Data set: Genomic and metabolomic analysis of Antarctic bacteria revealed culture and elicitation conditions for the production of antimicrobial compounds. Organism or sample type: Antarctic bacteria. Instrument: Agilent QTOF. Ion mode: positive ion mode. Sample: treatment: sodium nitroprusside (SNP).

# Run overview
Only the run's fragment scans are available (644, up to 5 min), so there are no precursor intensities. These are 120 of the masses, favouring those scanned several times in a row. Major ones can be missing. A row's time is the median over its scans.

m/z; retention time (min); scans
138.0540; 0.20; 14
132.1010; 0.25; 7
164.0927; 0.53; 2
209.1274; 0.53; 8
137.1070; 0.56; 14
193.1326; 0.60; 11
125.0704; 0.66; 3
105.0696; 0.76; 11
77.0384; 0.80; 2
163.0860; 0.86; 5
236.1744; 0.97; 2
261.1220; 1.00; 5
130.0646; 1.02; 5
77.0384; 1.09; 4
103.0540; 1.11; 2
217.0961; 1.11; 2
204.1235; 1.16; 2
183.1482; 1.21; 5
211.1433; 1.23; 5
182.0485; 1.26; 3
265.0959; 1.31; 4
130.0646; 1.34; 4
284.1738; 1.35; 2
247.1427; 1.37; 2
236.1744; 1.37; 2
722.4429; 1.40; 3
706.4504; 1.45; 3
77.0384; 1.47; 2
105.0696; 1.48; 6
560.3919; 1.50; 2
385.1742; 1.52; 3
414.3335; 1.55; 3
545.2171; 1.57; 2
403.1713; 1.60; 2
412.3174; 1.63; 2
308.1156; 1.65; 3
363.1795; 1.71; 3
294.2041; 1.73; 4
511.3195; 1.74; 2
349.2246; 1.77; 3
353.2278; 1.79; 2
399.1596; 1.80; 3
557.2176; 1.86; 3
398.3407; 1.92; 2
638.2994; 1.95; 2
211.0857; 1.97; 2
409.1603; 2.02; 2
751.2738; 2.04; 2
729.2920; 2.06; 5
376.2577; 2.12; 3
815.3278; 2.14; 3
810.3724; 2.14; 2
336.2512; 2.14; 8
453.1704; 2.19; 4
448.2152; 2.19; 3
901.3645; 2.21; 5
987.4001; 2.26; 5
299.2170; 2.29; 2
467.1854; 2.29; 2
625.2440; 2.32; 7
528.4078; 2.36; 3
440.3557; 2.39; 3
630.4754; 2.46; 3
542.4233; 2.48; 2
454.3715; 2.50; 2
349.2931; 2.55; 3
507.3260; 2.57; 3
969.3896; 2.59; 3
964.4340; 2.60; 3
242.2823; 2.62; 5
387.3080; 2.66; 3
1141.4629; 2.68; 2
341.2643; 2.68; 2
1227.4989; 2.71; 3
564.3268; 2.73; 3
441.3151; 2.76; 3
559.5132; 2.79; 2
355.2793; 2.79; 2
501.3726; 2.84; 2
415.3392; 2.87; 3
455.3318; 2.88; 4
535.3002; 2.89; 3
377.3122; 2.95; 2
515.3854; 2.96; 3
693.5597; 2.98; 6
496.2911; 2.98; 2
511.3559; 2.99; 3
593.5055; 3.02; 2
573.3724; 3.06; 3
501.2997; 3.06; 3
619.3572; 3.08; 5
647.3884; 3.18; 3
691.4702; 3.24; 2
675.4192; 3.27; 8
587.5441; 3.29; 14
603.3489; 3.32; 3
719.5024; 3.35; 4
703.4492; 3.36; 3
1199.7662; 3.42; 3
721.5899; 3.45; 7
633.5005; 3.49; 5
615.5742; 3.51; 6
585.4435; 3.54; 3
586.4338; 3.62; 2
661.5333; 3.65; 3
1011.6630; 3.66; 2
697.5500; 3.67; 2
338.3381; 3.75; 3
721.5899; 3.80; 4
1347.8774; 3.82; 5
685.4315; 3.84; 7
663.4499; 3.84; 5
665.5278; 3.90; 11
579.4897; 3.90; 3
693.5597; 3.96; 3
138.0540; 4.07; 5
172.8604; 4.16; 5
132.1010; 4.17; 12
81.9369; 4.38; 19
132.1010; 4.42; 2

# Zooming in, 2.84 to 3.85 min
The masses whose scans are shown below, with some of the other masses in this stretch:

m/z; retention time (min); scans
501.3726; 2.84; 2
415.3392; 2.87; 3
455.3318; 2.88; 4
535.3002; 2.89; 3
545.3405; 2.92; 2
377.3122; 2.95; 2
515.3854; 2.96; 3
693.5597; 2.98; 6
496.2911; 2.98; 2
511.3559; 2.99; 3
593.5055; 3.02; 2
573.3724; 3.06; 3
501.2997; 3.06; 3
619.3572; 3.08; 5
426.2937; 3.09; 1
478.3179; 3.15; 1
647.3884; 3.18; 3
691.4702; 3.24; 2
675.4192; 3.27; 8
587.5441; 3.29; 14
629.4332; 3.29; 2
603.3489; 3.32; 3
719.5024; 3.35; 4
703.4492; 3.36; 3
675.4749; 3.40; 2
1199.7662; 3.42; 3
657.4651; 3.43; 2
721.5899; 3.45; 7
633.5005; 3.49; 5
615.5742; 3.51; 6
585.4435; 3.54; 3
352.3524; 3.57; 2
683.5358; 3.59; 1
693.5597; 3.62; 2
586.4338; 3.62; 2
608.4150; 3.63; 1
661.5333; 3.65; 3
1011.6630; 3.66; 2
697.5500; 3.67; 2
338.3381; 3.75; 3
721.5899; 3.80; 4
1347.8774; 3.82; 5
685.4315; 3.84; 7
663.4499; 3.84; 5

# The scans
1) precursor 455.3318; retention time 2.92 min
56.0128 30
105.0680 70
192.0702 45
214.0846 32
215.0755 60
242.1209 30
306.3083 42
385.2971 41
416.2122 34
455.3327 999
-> Ion formula probably C24H48NaO6+. A better scan would help confirm this.

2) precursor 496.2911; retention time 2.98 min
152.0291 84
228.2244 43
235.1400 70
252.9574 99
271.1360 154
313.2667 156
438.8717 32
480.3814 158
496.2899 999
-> Ion formula probably C28H44NNaO3P+. This ion alone may not settle the call.

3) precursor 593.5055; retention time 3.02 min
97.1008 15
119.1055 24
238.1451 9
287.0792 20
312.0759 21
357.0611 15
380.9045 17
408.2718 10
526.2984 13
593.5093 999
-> Low-mass fragments fit 119.1055 C6H15O2+, 97.1008 C7H13+. No confident formula. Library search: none.

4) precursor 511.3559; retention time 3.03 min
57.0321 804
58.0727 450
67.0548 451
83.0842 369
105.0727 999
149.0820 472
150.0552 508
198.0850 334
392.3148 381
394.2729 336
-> Low-mass fragments fit 83.0842 C6H11+, 67.0548 C5H7+, 57.0321 C3H5O+. Tentative formulas, best first: C28H51N2O4S+, score 0.10. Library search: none.

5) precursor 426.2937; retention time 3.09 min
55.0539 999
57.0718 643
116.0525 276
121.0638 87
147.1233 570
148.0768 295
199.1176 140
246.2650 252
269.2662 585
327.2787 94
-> Low-mass fragments fit 147.1233 C5H15N4O+, 55.0539 C4H7+. No confident formula. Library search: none.

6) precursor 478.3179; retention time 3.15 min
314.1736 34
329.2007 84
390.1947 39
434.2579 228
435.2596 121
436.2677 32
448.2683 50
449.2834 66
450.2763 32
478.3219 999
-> Likely formula C33H39N3 ([M+H]+, ion C33H40N3+). (p = 0.84). Likely class: Benzene and substituted derivatives.
Candidates, with the chance of each:
  0.53 CCN=C1C=CC(=C(c2ccc(N(CC)CC)cc2)c2ccc(N(CC)CC)cc2)c2ccccc21 as [M+H]+
  0.08 cascade blue, CCNc1cc(C(=C2C=CC(=[N+](CC)CC)C=C2)c2ccc(N(CC)CC)cc2)cc2ccccc12 as [M]+
  0.06 CCN=C1C=C(c2ccc(N(CC)CC)cc2)C(=Cc2ccc(N(CC)CC)cc2)c2ccccc21 as [M+H]+
  0.33 not listed

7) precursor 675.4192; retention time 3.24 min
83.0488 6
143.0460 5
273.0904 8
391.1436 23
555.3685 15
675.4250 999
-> Likely formula C40H60O7 ([M+Na]+, ion C40H60NaO7+). A better scan would help confirm this. (p = 0.71)

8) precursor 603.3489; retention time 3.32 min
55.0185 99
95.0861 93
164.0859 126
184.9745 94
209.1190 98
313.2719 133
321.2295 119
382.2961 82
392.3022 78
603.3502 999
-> Low-mass fragments fit 95.0861 C7H11+, 55.0185 C3H3O+. No confident formula. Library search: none.

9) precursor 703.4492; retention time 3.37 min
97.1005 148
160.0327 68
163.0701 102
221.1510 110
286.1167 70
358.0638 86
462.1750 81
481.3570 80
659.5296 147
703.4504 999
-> Ion formula probably C42H64NaO7+. A better scan would help confirm this.

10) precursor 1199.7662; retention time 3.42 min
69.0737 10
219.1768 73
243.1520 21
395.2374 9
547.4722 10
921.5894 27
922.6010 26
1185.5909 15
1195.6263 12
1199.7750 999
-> Ion formula probably C73H108NaO12+. A better scan would help confirm this.

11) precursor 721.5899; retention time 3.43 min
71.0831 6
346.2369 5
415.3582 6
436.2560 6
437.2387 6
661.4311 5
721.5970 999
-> Ion formula probably C51H77O2+. A better scan would help confirm this.

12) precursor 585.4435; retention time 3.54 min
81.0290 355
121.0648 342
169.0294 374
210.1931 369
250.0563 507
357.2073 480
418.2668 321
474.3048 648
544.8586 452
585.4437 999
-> No confident formula. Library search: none.

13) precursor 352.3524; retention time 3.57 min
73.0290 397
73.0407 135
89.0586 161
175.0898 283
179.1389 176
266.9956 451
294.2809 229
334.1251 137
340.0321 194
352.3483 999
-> Low-mass fragments fit 89.0586 C4H9O2+, 73.0407 C2H5N2O+, 73.0290 C3H5O2+. Commonly read as 89.0586 (polyethylene glycol unit), though other structures fit. No confident formula. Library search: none.

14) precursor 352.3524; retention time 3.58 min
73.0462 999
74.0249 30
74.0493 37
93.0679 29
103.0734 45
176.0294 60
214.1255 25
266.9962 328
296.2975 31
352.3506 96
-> Likely siloxane background ion. (p = 0.95)

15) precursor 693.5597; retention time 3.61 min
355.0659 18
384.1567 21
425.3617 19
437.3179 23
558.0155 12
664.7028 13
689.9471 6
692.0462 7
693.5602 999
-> Ion formula probably C40H78NaO7+. A better scan would help confirm this.

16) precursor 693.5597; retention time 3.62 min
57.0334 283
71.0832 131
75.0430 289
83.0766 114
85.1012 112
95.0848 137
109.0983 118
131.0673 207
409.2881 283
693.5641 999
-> Likely formula C40H78O7 ([M+Na]+, ion C40H78NaO7+). A better scan would help confirm this. (p = 0.74)

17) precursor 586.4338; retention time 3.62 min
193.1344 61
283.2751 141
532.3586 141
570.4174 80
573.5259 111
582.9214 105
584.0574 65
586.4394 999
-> Ion formula probably C36H61NO3P+. A better scan would help confirm this.

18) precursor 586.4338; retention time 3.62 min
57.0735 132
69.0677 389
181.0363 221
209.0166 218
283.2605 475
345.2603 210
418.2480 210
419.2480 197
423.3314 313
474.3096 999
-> Ion formula probably C36H61NO3P+. A better scan would help confirm this.

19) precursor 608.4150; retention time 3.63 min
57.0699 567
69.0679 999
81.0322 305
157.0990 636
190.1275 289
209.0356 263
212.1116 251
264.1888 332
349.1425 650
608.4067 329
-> Ion formula probably C36H60NNaO3P+. This ion alone may not settle the call.

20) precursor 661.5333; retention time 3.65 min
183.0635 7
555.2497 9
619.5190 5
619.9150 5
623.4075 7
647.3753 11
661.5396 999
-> Mass differences fit C2H2O to 619.5190. Ion formula probably C39H74NaO6+. A better scan would help confirm this.

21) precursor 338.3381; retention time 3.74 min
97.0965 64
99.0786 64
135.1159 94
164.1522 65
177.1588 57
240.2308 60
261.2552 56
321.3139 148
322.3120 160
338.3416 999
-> Mass differences fit NH3 to 321.3139. Likely formula C22H43NO ([M+H]+, ion C22H44NO+). A better scan would help confirm this. (p = 0.83)

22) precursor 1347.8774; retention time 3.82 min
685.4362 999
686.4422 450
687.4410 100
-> Composition C84H126NaO8P2+; not identified further. This ion alone may not settle the call. Much of the strong signal is not assigned to this ion.

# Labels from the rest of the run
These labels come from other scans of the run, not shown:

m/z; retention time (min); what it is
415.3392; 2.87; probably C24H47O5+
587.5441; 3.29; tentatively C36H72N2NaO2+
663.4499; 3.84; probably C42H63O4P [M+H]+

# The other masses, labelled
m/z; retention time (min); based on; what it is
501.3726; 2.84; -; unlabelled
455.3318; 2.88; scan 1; tentatively C24H48NaO6+
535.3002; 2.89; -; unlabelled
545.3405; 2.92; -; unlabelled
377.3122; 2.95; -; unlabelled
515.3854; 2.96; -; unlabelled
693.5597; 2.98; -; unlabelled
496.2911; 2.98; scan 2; tentatively C28H44NNaO3P+
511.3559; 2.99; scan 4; unlabelled
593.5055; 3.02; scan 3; unlabelled
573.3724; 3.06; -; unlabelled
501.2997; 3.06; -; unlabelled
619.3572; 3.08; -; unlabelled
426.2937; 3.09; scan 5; unlabelled
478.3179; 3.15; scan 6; probably C33H39N3 [M+H]+
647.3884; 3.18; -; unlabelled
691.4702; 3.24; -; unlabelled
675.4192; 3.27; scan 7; probably C40H60O7 [M+Na]+
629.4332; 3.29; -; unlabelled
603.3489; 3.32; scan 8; unlabelled
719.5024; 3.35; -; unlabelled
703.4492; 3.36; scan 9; tentatively C42H64NaO7+
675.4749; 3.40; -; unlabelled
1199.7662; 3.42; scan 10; tentatively C73H108NaO12+
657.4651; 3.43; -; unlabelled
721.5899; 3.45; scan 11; tentatively C51H77O2+
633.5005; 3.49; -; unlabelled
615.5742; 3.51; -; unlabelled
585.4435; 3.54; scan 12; unlabelled
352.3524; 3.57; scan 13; unlabelled
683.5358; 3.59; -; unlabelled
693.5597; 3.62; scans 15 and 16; probably C40H78O7 [M+Na]+
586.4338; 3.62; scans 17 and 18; tentatively C36H61NO3P+
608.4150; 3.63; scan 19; tentatively C36H60NNaO3P+
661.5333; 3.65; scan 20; tentatively C39H74NaO6+
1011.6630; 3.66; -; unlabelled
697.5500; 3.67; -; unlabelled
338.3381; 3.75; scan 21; probably C22H43NO [M+H]+
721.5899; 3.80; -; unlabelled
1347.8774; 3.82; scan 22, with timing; probably [2M+Na]+ of the molecule that gives 663.4499 (C42H63O4P)
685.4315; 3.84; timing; probably [M+Na]+ of the molecule that gives 663.4499 (C42H63O4P)

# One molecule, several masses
- At 3.84 min, 3 masses probably come from one molecule, C42H63O4P: 663.4499 [M+H]+, 685.4315 [M+Na]+ and 1347.8774 [2M+Na]+.